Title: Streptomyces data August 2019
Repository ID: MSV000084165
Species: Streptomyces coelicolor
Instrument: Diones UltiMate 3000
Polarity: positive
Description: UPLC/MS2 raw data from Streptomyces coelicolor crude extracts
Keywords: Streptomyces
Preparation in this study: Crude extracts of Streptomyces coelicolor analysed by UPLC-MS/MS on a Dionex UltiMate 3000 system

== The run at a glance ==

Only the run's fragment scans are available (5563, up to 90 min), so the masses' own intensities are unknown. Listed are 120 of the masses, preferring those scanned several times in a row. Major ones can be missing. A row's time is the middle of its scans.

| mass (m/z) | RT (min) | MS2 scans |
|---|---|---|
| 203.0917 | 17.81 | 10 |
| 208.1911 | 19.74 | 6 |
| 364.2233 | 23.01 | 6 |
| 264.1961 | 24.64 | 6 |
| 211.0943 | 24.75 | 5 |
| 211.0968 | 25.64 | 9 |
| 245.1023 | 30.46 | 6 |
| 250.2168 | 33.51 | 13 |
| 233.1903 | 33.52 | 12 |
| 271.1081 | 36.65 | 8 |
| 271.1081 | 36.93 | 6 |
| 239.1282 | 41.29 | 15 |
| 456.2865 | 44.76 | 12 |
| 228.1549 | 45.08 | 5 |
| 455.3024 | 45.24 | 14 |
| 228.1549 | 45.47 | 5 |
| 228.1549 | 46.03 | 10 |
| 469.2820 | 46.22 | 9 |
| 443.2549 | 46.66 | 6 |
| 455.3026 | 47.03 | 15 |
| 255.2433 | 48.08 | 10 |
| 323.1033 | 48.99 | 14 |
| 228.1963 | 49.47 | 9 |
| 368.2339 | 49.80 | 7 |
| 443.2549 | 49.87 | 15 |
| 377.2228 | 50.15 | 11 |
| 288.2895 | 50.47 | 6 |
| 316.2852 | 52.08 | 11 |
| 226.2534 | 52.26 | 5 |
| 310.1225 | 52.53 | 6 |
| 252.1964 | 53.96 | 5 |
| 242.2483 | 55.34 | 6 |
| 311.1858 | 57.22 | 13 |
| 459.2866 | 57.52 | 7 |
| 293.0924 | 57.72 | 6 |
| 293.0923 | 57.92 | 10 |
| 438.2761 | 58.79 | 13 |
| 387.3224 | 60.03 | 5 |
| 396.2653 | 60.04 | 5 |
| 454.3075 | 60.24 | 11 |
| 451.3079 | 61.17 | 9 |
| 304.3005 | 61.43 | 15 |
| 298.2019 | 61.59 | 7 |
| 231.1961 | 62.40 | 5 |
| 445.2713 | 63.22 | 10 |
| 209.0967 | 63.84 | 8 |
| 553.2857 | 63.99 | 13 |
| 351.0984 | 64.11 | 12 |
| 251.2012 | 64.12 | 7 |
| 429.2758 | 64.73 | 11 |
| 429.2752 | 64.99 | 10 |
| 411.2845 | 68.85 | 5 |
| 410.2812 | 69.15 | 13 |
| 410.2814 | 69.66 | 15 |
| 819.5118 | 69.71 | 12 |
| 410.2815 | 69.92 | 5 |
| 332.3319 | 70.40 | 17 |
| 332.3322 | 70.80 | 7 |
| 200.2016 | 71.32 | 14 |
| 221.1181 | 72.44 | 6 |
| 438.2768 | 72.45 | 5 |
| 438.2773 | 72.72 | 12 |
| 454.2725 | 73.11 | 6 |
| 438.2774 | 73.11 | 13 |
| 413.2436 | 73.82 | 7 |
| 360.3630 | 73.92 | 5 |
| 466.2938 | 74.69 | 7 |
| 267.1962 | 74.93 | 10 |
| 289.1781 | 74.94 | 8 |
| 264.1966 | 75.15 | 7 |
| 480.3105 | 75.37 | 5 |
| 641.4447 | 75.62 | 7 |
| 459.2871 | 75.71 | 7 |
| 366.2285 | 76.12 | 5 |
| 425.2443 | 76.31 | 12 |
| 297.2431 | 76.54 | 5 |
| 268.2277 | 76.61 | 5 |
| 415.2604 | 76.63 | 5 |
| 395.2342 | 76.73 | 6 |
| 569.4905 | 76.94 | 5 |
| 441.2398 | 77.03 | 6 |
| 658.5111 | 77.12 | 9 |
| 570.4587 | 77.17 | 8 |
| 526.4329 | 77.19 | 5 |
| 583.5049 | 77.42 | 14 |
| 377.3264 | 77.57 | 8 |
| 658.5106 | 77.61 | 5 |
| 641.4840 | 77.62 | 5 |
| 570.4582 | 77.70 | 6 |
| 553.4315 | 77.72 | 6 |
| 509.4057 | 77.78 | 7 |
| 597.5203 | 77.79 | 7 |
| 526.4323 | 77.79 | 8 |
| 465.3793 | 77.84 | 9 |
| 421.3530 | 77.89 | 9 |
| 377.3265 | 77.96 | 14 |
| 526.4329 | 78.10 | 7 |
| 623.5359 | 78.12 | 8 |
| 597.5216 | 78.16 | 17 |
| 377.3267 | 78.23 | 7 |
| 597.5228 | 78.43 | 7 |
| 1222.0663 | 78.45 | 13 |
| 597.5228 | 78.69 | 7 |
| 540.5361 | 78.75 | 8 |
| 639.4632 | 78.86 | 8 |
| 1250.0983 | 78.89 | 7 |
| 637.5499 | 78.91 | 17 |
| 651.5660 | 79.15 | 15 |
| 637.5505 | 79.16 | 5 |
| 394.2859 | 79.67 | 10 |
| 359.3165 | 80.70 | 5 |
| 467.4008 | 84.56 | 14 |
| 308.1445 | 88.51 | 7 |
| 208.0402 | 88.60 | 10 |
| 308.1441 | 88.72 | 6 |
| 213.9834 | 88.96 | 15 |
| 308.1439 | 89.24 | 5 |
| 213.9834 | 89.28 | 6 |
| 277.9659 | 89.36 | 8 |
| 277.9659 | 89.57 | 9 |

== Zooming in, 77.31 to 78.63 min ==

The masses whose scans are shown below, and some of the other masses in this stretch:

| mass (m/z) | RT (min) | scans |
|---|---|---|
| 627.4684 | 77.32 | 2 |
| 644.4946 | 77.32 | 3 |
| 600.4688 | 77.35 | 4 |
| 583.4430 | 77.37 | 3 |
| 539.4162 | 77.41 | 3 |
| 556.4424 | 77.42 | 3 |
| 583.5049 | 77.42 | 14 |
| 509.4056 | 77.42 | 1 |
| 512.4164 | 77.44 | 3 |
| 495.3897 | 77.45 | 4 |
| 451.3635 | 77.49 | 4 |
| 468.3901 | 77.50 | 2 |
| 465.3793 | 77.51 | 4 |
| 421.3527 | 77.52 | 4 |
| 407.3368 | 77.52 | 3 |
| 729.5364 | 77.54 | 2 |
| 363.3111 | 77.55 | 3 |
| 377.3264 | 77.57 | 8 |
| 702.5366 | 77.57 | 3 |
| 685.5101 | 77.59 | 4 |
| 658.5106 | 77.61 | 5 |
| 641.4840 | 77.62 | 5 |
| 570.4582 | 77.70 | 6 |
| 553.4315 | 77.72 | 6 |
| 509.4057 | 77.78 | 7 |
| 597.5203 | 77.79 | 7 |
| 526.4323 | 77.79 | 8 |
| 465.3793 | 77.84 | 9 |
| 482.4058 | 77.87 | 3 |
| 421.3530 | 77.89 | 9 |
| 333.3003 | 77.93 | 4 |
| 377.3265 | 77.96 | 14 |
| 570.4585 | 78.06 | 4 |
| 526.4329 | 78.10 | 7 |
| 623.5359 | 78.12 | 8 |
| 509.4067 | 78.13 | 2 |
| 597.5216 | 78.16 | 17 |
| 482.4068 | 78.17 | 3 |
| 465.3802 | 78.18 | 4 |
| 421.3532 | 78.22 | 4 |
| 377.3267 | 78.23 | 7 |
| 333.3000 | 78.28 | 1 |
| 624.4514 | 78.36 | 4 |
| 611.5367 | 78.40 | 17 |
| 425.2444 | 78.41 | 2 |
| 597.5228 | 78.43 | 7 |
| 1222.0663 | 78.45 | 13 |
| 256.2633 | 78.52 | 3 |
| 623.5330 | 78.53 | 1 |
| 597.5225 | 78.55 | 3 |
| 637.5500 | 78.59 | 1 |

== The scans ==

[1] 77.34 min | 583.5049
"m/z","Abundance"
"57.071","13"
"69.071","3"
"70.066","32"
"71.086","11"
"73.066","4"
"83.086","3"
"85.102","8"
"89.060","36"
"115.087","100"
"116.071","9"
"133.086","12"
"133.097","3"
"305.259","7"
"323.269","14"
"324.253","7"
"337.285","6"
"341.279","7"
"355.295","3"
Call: Tentatively CCCCCCCCCCCCCCC(=O)OC(CCCCCC)CCCCCCC(=O)NC(CCCN)C(=O)O or a related isomer (C34H66N2O5, [M+H]+). Estimated probability 0.52.
Candidates for C34H66N2O5 [M+H]+, with the chance of each: CCCCCCCCCCCCCCC(=O)OC(CCCCCC)CCCCCCC(=O)NC(CCCN)C(=O)O: 0.15 | CCCCCCCCCCCC(CC(=O)NC(CCCN)C(=O)O)OC(=O)CCCCCCCCCCCC(C)C (in silico): 0.05 | none of these: 0.80
Peak formulas, by exact mass: 341.279 C19H37N2O3+ | 337.285 C20H37N2O2+ | 324.253 C19H34NO3+ | 323.269 C19H35N2O2+ | 305.259 C19H33N2O+ | 116.071 C5H10NO2+ | 115.087 C5H11N2O+ | 85.102 C6H13+ | 71.086 C5H11+ | 70.066 C4H8N+ | 57.071 C4H9+

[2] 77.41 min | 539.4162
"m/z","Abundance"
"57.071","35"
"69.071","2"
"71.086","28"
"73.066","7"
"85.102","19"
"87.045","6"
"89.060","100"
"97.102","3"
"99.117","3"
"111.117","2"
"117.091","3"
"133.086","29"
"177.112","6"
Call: Likely Octaethylene glycol monododecyl ether, CCCCCCCCCCCCOCCOCCOCCOCCOCCOCCOCCOCCO or a close isomer (C28H58O9, [M+H]+). Estimated probability 0.72.
Peak formulas, by exact mass: 177.112 C8H17O4+ | 133.086 C6H13O3+ | 89.060 C4H9O2+ | 87.045 C4H7O2+ | 85.102 C6H13+ | 73.066 C4H9O+ | 71.086 C5H11+ | 57.071 C4H9+

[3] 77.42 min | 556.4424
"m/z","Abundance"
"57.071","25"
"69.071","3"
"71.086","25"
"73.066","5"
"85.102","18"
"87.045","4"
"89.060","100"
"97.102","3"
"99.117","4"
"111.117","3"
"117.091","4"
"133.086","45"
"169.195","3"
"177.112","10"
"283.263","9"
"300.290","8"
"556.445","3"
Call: Comes out with scan 2, and together they fit one molecule, C28H58O9, as [M+H]+ there and [M+NH4]+ here. Likely Octaethylene glycol monododecyl ether, CCCCCCCCCCCCOCCOCCOCCOCCOCCOCCOCCOCCO or a close isomer (C28H58O9, [M+NH4]+). Estimated probability 0.74.
Peak formulas, by exact mass: 556.445 C28H62NO9+ (precursor) | 300.290 C18H38NO2+ | 283.263 C18H35O2+ | 177.112 C8H17O4+ | 133.086 C6H13O3+ | 99.117 C7H15+ | 89.060 C4H9O2+ | 85.102 C6H13+ | 73.066 C4H9O+ | 71.086 C5H11+ | 57.071 C4H9+

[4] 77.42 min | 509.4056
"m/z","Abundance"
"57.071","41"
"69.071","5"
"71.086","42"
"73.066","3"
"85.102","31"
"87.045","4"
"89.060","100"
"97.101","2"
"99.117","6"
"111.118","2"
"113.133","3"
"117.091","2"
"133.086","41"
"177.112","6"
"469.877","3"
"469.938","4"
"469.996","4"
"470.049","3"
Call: C27H57O8+; most likely C27H56O8 as [M+H]+. No structure assigned. Estimated probability 0.98.
Peak formulas, by exact mass: 99.117 C7H15+ | 87.045 C4H7O2+ | 85.102 C6H13+ | 71.086 C5H11+ | 69.071 C5H9+ | 57.071 C4H9+

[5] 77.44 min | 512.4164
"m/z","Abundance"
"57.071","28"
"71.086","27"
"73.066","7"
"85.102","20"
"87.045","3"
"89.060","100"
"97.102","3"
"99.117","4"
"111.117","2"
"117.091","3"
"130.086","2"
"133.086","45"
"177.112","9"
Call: Tentatively Dodecylheptaglycol, CCCCCCCCCCCCOCCOCCOCCOCCOCCOCCOCCO or a related isomer (C26H54O8, [M+NH4]+). Estimated probability 0.53. Likely class: Organooxygen compounds.
Peak formulas, by exact mass: 177.112 C8H17O4+ | 133.086 C6H13O3+ | 89.060 C4H9O2+ | 85.102 C6H13+ | 73.066 C4H9O+ | 71.086 C5H11+ | 57.071 C4H9+

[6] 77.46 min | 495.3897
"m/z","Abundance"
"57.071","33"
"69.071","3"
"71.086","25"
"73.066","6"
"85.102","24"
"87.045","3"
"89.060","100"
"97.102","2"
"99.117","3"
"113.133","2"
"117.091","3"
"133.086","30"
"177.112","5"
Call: Appears at about the same time as scan 5, and the two masses fit one molecule, C26H54O8, as [M+NH4]+ there and [M+H]+ here. Tentatively Dodecylheptaglycol, CCCCCCCCCCCCOCCOCCOCCOCCOCCOCCOCCO or a related isomer (C26H54O8, [M+H]+). Estimated probability 0.51.
Peak formulas, by exact mass: 177.112 C8H17O4+ | 133.086 C6H13O3+ | 89.060 C4H9O2+ | 85.102 C6H13+ | 73.066 C4H9O+ | 71.086 C5H11+ | 57.071 C4H9+

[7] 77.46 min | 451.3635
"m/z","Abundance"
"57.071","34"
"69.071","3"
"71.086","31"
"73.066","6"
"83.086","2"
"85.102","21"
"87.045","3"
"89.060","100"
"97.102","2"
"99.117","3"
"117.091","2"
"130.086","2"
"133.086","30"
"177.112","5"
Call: Tentatively Hexaethylene glycol monododecyl ether, CCCCCCCCCCCCOCCOCCOCCOCCOCCOCCO or a related isomer (C24H50O7, [M+H]+). Estimated probability 0.56.
Peak formulas, by exact mass: 85.102 C6H13+ | 73.066 C4H9O+ | 71.086 C5H11+ | 57.071 C4H9+

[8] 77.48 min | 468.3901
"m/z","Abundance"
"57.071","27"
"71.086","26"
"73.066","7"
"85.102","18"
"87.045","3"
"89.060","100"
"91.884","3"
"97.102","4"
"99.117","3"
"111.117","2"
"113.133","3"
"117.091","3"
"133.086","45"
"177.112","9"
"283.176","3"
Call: Comes out with scan 7, and the two masses fit one molecule, C24H50O7, as [M+H]+ there and [M+NH4]+ here. Tentatively Hexaethylene glycol monododecyl ether, CCCCCCCCCCCCOCCOCCOCCOCCOCCOCCO or a related isomer (C24H50O7, [M+NH4]+). Estimated probability 0.56.
Peak formulas, by exact mass: 85.102 C6H13+ | 73.066 C4H9O+ | 71.086 C5H11+ | 57.071 C4H9+

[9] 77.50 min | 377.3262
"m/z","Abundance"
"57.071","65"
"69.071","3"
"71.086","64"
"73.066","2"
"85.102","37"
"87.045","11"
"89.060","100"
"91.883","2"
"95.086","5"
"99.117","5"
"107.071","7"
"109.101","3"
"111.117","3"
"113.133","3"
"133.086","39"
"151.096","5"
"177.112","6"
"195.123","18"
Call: Tentatively 2-[2-[2-(2-tridecoxyethoxy)ethoxy]ethoxy]ethanol, CCCCCCCCCCCCCOCCOCCOCCOCCO or a related isomer (C21H44O5, [M+H]+). Estimated probability 0.58. Likely class: Organooxygen compounds.
Peak formulas, by exact mass: 195.123 C8H19O5+ | 151.096 C6H15O4+ | 107.071 C4H11O3+ | 99.117 C7H15+ | 95.086 C7H11+ | 87.045 C4H7O2+ | 85.102 C6H13+ | 71.086 C5H11+ | 57.071 C4H9+

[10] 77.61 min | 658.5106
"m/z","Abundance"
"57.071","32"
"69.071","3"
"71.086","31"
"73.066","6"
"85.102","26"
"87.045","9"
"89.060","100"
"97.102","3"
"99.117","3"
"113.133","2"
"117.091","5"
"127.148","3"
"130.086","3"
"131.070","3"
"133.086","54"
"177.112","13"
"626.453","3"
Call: Tentatively C13-Alcohol-10-ethoxylate, CCCCCCCCCCCCCOCCOCCOCCOCCOCCOCCOCCOCCOCCOCCO or a related isomer (C33H68O11, [M+NH4]+). Estimated probability 0.52.
Candidates for C33H68O11 [M+NH4]+, with the chance of each: C13-Alcohol-10-ethoxylate, CCCCCCCCCCCCCOCCOCCOCCOCCOCCOCCOCCOCCOCCOCCO: 0.38 | CC(C)CCCCCCCCCCOCCOCCOCCOCCOCCOCCOCCOCCOCCOCCO: 0.04 | none of these: 0.58
Peak formulas, by exact mass: 177.112 C8H17O4+ | 133.086 C6H13O3+ | 117.091 C6H13O2+ | 89.060 C4H9O2+ | 87.045 C4H7O2+ | 85.102 C6H13+ | 73.066 C4H9O+ | 71.086 C5H11+ | 57.071 C4H9+

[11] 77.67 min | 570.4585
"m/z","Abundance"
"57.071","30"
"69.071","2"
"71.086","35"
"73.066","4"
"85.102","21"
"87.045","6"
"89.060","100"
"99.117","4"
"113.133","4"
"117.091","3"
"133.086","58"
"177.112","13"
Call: Tentatively CCCCCCCCCCCCCOCCOCCOCCOCCOCCOCCOCCOCCO or a related isomer (C29H60O9, [M+NH4]+). Estimated probability 0.52.
Candidates for C29H60O9 [M+NH4]+, with the chance of each: CCCCCCCCCCCCCOCCOCCOCCOCCOCCOCCOCCOCCO: 0.41 | CC(C)CCCCCCCCCCOCCOCCOCCOCCOCCOCCOCCOCCO: 0.10 | none of these: 0.49
Peak formulas, by exact mass: 177.112 C8H17O4+ | 133.086 C6H13O3+ | 89.060 C4H9O2+ | 87.045 C4H7O2+ | 85.102 C6H13+ | 71.086 C5H11+ | 57.071 C4H9+

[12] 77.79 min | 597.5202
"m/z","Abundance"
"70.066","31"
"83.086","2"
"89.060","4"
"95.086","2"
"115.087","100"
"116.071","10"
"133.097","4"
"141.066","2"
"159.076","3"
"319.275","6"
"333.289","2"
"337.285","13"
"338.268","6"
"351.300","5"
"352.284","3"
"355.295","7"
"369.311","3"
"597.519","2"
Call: C35H69N2O5+; most likely C35H68N2O5 as [M+H]+. No structure assigned. Estimated probability 1.00.
Candidates for C35H68N2O5 [M+H]+, with the chance of each: CCCCCCCCCCCCC(CC(=O)NC(CCCN)C(=O)O)OC(=O)CCCCCCCCCCCC(C)C (in silico): 0.10 | CC(C)CCCCCCCCCCCC(=O)OC(CCCCCCCCCC(C)C)CC(=O)NC(CCCN)C(=O)O (in silico): 0.05 | CCCCCCCCCCCCCCC(=O)OC(CCCCCCC)CCCCCCC(=O)NC(CCCN)C(=O)O: 0.03 | 5-amino-2-(9-undecanoyloxynonadecanoylamino)pentanoic acid, CCCCCCCCCCC(=O)OC(CCCCCCCCCC)CCCCCCCC(=O)NC(CCCN)C(=O)O: 0.03 | none of these: 0.79
Peak formulas, by exact mass: 597.519 C35H69N2O5+ (precursor) | 355.295 C20H39N2O3+ | 351.300 C21H39N2O2+ | 338.268 C20H36NO3+ | 337.285 C20H37N2O2+ | 319.275 C20H35N2O+ | 116.071 C5H10NO2+ | 115.087 C5H11N2O+ | 70.066 C4H8N+

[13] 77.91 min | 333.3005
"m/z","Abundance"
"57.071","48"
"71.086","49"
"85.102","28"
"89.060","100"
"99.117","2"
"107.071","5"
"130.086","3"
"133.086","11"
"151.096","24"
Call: Tentatively 2-[2-(2-tridecoxyethoxy)ethoxy]ethanol, CCCCCCCCCCCCCOCCOCCOCCO or a related isomer (C19H40O4, [M+H]+). Estimated probability 0.65.
Peak formulas, by exact mass: 151.096 C6H15O4+ | 107.071 C4H11O3+ | 85.102 C6H13+ | 71.086 C5H11+ | 57.071 C4H9+

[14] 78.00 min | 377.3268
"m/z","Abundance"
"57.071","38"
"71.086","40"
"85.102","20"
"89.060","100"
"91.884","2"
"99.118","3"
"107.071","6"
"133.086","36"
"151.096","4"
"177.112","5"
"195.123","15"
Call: Tentatively 2-[2-[2-(2-tridecoxyethoxy)ethoxy]ethoxy]ethanol, CCCCCCCCCCCCCOCCOCCOCCOCCO or a related isomer (C21H44O5, [M+H]+). Estimated probability 0.58. Likely class: Organooxygen compounds.
Peak formulas, by exact mass: 195.123 C8H19O5+ | 151.096 C6H15O4+ | 107.071 C4H11O3+ | 85.102 C6H13+ | 71.086 C5H11+ | 57.071 C4H9+

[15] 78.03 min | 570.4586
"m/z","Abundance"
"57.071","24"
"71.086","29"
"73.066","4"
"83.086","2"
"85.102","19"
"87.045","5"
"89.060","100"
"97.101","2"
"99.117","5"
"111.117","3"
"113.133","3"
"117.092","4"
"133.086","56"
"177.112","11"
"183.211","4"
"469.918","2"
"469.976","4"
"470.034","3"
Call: Tentatively CCCCCCCCCCCCCOCCOCCOCCOCCOCCOCCOCCOCCO or a related isomer (C29H60O9, [M+NH4]+). Estimated probability 0.52.
Candidates for C29H60O9 [M+NH4]+, with the chance of each: CCCCCCCCCCCCCOCCOCCOCCOCCOCCOCCOCCOCCO: 0.41 | CC(C)CCCCCCCCCCOCCOCCOCCOCCOCCOCCOCCOCCO: 0.10 | none of these: 0.49
Peak formulas, by exact mass: 177.112 C8H17O4+ | 133.086 C6H13O3+ | 99.117 C7H15+ | 89.060 C4H9O2+ | 87.045 C4H7O2+ | 85.102 C6H13+ | 73.066 C4H9O+ | 71.086 C5H11+ | 57.071 C4H9+

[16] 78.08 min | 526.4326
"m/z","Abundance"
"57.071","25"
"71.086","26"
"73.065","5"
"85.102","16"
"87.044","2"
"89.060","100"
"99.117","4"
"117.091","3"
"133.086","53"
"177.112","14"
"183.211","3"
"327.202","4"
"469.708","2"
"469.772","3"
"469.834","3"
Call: Tentatively CCCCCCCCCCCCCOCCOCCOCCOCCOCCOCCOCCO or a related isomer (C27H56O8, [M+NH4]+). Estimated probability 0.69. Likely class: Organooxygen compounds.
Peak formulas, by exact mass: 99.117 C7H15+ | 85.102 C6H13+ | 73.065 C4H9O+ | 71.086 C5H11+ | 57.071 C4H9+

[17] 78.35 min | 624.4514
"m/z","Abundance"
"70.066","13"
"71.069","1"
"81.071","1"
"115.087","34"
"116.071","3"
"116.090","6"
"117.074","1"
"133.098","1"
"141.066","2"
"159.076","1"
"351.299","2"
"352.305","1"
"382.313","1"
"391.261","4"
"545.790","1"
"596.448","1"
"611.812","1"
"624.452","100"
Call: Not annotated.

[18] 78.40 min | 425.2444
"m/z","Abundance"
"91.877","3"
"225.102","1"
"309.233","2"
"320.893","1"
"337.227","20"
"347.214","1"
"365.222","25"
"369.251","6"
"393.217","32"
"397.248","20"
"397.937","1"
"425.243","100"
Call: Best ion formula, uncertain: C25H33N2O4+. Estimated probability 0.78.
Peak formulas, by exact mass: 425.243 C25H33N2O4+ (precursor) | 397.248 C24H33N2O3+ (loss of CO) | 393.217 C24H29N2O3+ (loss of CH4O) | 365.222 C23H29N2O2+ (loss of C2H4O2) | 347.214 C23H27N2O+ (loss of C2H6O3) | 337.227 C22H29N2O+ (loss of C3H4O3) | 309.233 C21H29N2+ | 225.102 C14H13N2O+

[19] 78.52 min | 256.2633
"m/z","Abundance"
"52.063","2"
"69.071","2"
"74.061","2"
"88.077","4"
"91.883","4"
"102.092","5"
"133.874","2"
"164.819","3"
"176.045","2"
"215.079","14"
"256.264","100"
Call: C16H34NO+; most likely C16H33NO as [M+H]+. No structure assigned.

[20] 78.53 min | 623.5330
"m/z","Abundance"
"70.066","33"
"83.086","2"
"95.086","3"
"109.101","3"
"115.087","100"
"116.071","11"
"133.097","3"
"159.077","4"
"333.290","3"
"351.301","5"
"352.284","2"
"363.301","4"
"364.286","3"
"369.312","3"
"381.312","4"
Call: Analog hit: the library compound | CCCCCCCCCCCCCCC(=O)OC(CCCCCCC)CCCCCCC(=O)NC(CCCN)C(=O)O | [M+H]+ | delta +26.0157 | +C2H2. Ion C37H71N2O5+, neutral C37H70N2O5. The link is tentative.
Peak formulas, by exact mass: 381.312 C22H41N2O3+ | 369.312 C21H41N2O3+ | 364.286 C22H38NO3+ | 363.301 C22H39N2O2+ | 352.284 C21H38NO3+ | 351.301 C21H39N2O2+ | 333.290 C21H37N2O+ | 159.077 C6H11N2O3+ | 133.097 C5H13N2O2+ | 116.071 C5H10NO2+ | 115.087 C5H11N2O+ | 70.066 C4H8N+

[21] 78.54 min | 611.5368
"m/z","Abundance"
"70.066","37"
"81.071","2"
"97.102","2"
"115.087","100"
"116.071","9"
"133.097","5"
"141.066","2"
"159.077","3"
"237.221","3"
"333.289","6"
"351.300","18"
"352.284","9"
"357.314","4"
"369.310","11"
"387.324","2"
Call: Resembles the [M+H]+ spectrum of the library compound (CCCCCCCCCCCCCCC(=O)OC(CCCCCCC)CCCCCCC(=O)NC(CCCN)C(=O)O, m/z 597.5201); the precursor differs by +CH2. So [M+H]+ of C36H70N2O5. Probably one more CH2 (methylated form or homolog); the site is not known. Treat the relationship as a lead only.
Peak formulas, by exact mass: 369.310 C21H41N2O3+ | 357.314 C20H41N2O3+ | 352.284 C21H38NO3+ | 351.300 C21H39N2O2+ | 333.289 C21H37N2O+ | 237.221 C16H29O+ | 159.077 C6H11N2O3+ | 141.066 C6H9N2O2+ | 133.097 C5H13N2O2+ | 116.071 C5H10NO2+ | 115.087 C5H11N2O+ | 70.066 C4H8N+

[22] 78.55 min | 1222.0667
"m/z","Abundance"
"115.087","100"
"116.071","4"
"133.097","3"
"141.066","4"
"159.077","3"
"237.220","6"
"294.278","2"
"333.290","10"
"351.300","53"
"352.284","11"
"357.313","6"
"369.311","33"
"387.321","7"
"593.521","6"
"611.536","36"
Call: C72H141N4O10+; most likely C36H70N2O5 as [2M+H]+. No structure assigned. Estimated probability 0.93. Likely class: Carboxylic acids and derivatives. Another ion of the same compound would help confirm this.
Peak formulas, by exact mass: 387.321 C21H43N2O4+ | 369.311 C21H41N2O3+ | 357.313 C20H41N2O3+ | 351.300 C21H39N2O2+ | 333.290 C21H37N2O+ | 116.071 C5H10NO2+ | 115.087 C5H11N2O+

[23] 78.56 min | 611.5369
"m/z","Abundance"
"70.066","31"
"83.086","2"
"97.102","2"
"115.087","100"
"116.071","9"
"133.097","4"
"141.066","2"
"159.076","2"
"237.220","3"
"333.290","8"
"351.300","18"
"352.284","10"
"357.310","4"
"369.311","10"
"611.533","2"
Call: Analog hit: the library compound | CCCCCCCCCCCCCCC(=O)OC(CCCCCCC)CCCCCCC(=O)NC(CCCN)C(=O)O | [M+H]+ | delta +14.0157 | +CH2. That gives C36H70N2O5 ([M+H]+). Probably one more CH2 (methylated form or homolog); the site is not known. Treat the relationship as a lead only.
Peak formulas, by exact mass: 611.533 C36H71N2O5+ (precursor) | 369.311 C21H41N2O3+ | 357.310 C20H41N2O3+ | 352.284 C21H38NO3+ | 351.300 C21H39N2O2+ | 333.290 C21H37N2O+ | 159.076 C6H11N2O3+ | 141.066 C6H9N2O2+ | 133.097 C5H13N2O2+ | 116.071 C5H10NO2+ | 115.087 C5H11N2O+ | 70.066 C4H8N+

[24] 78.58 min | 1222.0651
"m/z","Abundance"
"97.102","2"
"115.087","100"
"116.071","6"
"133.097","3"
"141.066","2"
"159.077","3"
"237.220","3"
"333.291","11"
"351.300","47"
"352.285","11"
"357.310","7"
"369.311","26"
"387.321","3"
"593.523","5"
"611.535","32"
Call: C72H141N4O10+; most likely C36H70N2O5 as [2M+H]+. No structure assigned. Estimated probability 0.93. Likely class: Carboxylic acids and derivatives. Another ion of the same compound would help confirm this.
Peak formulas, by exact mass: 369.311 C21H41N2O3+ | 357.310 C20H41N2O3+ | 352.285 C21H38NO3+ | 351.300 C21H39N2O2+ | 333.291 C21H37N2O+ | 116.071 C5H10NO2+ | 115.087 C5H11N2O+

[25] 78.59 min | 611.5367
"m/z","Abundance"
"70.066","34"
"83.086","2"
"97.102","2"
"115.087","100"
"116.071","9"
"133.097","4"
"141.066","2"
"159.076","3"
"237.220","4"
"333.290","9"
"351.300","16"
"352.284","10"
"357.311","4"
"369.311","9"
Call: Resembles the [M+H]+ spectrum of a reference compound (CCCCCCCCCCCCCCC(=O)OC(CCCCCCC)CCCCCCC(=O)NC(CCCN)C(=O)O, m/z 597.5201); the precursor differs by +CH2. Likely C36H70N2O5, observed as [M+H]+. Most simply one more CH2 (methylated form or homolog), position undetermined. The formula is firmer than the structure.
Peak formulas, by exact mass: 369.311 C21H41N2O3+ | 357.311 C20H41N2O3+ | 352.284 C21H38NO3+ | 351.300 C21H39N2O2+ | 333.290 C21H37N2O+ | 159.076 C6H11N2O3+ | 141.066 C6H9N2O2+ | 133.097 C5H13N2O2+ | 116.071 C5H10NO2+ | 115.087 C5H11N2O+ | 70.066 C4H8N+

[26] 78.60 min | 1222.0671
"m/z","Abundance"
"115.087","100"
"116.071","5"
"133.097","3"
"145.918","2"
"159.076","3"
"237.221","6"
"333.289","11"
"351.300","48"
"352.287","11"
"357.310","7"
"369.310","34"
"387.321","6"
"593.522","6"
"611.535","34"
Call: C72H141N4O10+; most likely C36H70N2O5 as [2M+H]+. No structure assigned. Another ion of the same compound would help confirm this. Estimated probability 0.93.
Peak formulas, by exact mass: 387.321 C21H43N2O4+ | 369.310 C21H41N2O3+ | 357.310 C20H41N2O3+ | 352.287 C21H38NO3+ | 351.300 C21H39N2O2+ | 333.289 C21H37N2O+ | 237.221 C16H29O+ | 116.071 C5H10NO2+ | 115.087 C5H11N2O+

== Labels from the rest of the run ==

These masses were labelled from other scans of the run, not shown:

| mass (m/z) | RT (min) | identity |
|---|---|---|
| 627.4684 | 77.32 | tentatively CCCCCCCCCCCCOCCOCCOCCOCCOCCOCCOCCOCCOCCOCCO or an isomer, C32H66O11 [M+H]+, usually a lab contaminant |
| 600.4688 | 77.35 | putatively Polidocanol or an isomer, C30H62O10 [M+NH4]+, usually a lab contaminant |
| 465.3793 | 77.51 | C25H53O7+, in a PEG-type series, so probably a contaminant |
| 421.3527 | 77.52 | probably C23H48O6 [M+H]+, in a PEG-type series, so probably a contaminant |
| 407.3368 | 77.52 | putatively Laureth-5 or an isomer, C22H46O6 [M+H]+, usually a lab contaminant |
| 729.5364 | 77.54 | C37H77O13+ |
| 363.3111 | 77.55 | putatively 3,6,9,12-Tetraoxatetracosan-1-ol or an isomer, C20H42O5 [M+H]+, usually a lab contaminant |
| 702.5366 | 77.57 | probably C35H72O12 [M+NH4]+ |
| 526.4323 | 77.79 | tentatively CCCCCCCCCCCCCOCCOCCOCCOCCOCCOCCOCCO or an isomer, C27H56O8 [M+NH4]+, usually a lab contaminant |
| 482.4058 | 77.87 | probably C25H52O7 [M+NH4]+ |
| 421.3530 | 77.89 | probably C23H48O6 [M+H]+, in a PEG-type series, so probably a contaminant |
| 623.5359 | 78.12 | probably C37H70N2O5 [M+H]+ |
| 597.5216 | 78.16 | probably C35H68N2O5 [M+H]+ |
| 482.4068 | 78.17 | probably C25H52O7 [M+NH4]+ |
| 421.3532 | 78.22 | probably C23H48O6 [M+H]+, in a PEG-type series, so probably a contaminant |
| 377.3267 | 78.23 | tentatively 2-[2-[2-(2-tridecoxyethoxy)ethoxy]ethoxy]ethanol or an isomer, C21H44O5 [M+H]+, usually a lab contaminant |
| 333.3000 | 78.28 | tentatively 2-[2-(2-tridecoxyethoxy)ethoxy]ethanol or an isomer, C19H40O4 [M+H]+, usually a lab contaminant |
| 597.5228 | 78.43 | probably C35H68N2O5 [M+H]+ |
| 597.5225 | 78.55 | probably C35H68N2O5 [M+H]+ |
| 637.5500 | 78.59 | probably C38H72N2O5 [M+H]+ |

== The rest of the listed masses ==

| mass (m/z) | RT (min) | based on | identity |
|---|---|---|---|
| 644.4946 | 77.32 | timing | probably [M+NH4]+ of the molecule that gives 627.4684 (tentatively CCCCCCCCCCCCOCCOCCOCCOCCOCCOCCOCCOCCOCCOCCO or an isomer), usually a lab contaminant |
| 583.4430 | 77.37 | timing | probably [M+H]+ of the molecule that gives 600.4688 (putatively Polidocanol or an isomer), usually a lab contaminant |
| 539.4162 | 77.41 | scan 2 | likely Octaethylene glycol monododecyl ether or an isomer, C28H58O9 [M+H]+, usually a lab contaminant |
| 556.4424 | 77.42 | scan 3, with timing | probably [M+NH4]+ of the molecule that gives 539.4162 (likely Octaethylene glycol monododecyl ether or an isomer), usually a lab contaminant |
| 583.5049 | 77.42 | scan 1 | tentatively CCCCCCCCCCCCCCC(=O)OC(CCCCCC)CCCCCCC(=O)NC(CCCN)C(=O)O or an isomer, C34H66N2O5 [M+H]+ |
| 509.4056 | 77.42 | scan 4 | probably C27H56O8 [M+H]+, in a PEG-type series, so probably a contaminant |
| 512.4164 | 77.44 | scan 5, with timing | probably [M+NH4]+ of the molecule that gives 495.3897 (tentatively Dodecylheptaglycol or an isomer), usually a lab contaminant |
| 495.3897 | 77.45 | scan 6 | tentatively Dodecylheptaglycol or an isomer, C26H54O8 [M+H]+, usually a lab contaminant |
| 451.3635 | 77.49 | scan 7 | tentatively Hexaethylene glycol monododecyl ether or an isomer, C24H50O7 [M+H]+, usually a lab contaminant |
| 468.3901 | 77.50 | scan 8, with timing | probably [M+NH4]+ of the molecule that gives 451.3635 (tentatively Hexaethylene glycol monododecyl ether or an isomer), usually a lab contaminant |
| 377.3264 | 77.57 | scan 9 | tentatively 2-[2-[2-(2-tridecoxyethoxy)ethoxy]ethoxy]ethanol or an isomer, C21H44O5 [M+H]+, usually a lab contaminant |
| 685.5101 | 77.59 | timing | probably [M+H]+ of the molecule that gives 702.5366 (C35H72O12) |
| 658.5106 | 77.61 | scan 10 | tentatively C13-Alcohol-10-ethoxylate or an isomer, C33H68O11 [M+NH4]+, usually a lab contaminant |
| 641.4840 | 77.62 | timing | probably [M+H]+ of the molecule that gives 658.5106 (tentatively C13-Alcohol-10-ethoxylate or an isomer), usually a lab contaminant |
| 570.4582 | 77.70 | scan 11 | tentatively CCCCCCCCCCCCCOCCOCCOCCOCCOCCOCCOCCOCCO or an isomer, C29H60O9 [M+NH4]+, usually a lab contaminant |
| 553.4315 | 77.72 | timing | probably [M+H]+ of the molecule that gives 570.4582 (tentatively CCCCCCCCCCCCCOCCOCCOCCOCCOCCOCCOCCOCCO or an isomer), usually a lab contaminant |
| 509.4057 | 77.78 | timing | probably [M+H]+ of the molecule that gives 526.4323 (tentatively CCCCCCCCCCCCCOCCOCCOCCOCCOCCOCCOCCO or an isomer), usually a lab contaminant |
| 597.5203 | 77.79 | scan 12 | probably C35H68N2O5 [M+H]+ |
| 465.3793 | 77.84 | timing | probably [M+H]+ of the molecule that gives 482.4058 (C25H52O7) |
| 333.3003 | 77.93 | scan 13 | tentatively 2-[2-(2-tridecoxyethoxy)ethoxy]ethanol or an isomer, C19H40O4 [M+H]+, usually a lab contaminant |
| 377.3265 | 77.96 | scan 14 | tentatively 2-[2-[2-(2-tridecoxyethoxy)ethoxy]ethoxy]ethanol or an isomer, C21H44O5 [M+H]+, usually a lab contaminant |
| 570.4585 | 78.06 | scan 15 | tentatively CCCCCCCCCCCCCOCCOCCOCCOCCOCCOCCOCCOCCO or an isomer, C29H60O9 [M+NH4]+, usually a lab contaminant |
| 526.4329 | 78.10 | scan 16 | tentatively CCCCCCCCCCCCCOCCOCCOCCOCCOCCOCCOCCO or an isomer, C27H56O8 [M+NH4]+, usually a lab contaminant |
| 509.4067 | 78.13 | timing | probably [M+H]+ of the molecule that gives 526.4329 (tentatively CCCCCCCCCCCCCOCCOCCOCCOCCOCCOCCOCCO or an isomer), usually a lab contaminant |
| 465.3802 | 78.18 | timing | probably [M+H]+ of the molecule that gives 482.4068 (C25H52O7) |
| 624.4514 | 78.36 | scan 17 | unlabelled |
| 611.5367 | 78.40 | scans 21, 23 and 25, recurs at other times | probably C36H70N2O5 [M+H]+ (perhaps background, or a peak's tail) |
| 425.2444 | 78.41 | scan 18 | tentatively C25H33N2O4+ |
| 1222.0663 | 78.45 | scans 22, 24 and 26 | probably C36H70N2O5 [2M+H]+ |
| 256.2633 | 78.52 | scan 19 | probably C16H33NO [M+H]+ |
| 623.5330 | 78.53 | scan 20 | probably C37H70N2O5 [M+H]+ |

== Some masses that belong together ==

- At 77.32 min, 2 masses probably come from one molecule, tentatively CCCCCCCCCCCCOCCOCCOCCOCCOCCOCCOCCOCCOCCOCCO or an isomer (C32H66O11), usually a lab contaminant: 627.4684 [M+H]+ and 644.4946 [M+NH4]+.
- At 77.35 min, 2 masses probably come from one molecule, putatively Polidocanol or an isomer (C30H62O10), usually a lab contaminant: 600.4688 [M+NH4]+ and 583.4430 [M+H]+.
- At 77.41 min, 2 masses probably come from one molecule, likely Octaethylene glycol monododecyl ether or an isomer (C28H58O9), usually a lab contaminant: 539.4162 [M+H]+ and 556.4424 [M+NH4]+.
- At 77.45 min, 2 masses probably come from one molecule, tentatively Dodecylheptaglycol or an isomer (C26H54O8), usually a lab contaminant: 495.3897 [M+H]+ and 512.4164 [M+NH4]+.
- At 77.49 min, 2 masses probably come from one molecule, tentatively Hexaethylene glycol monododecyl ether or an isomer (C24H50O7), usually a lab contaminant: 451.3635 [M+H]+ and 468.3901 [M+NH4]+.
- At 77.57 min, 2 masses probably come from one molecule, C35H72O12: 702.5366 [M+NH4]+ and 685.5101 [M+H]+.
- At 77.61 min, 2 masses probably come from one molecule, tentatively C13-Alcohol-10-ethoxylate or an isomer (C33H68O11), usually a lab contaminant: 658.5106 [M+NH4]+ and 641.4840 [M+H]+.
- At 77.70 min, 2 masses probably come from one molecule, tentatively CCCCCCCCCCCCCOCCOCCOCCOCCOCCOCCOCCOCCO or an isomer (C29H60O9), usually a lab contaminant: 570.4582 [M+NH4]+ and 553.4315 [M+H]+.
- At 77.79 min, 2 masses probably come from one molecule, tentatively CCCCCCCCCCCCCOCCOCCOCCOCCOCCOCCOCCO or an isomer (C27H56O8), usually a lab contaminant: 526.4323 [M+NH4]+ and 509.4057 [M+H]+.
- At 77.87 min, 2 masses probably come from one molecule, C25H52O7: 482.4058 [M+NH4]+ and 465.3793 [M+H]+.
- At 78.10 min, 2 masses probably come from one molecule, tentatively CCCCCCCCCCCCCOCCOCCOCCOCCOCCOCCOCCO or an isomer (C27H56O8), usually a lab contaminant: 526.4329 [M+NH4]+ and 509.4067 [M+H]+.
- At 78.17 min, 2 masses probably come from one molecule, C25H52O7: 482.4068 [M+NH4]+ and 465.3802 [M+H]+.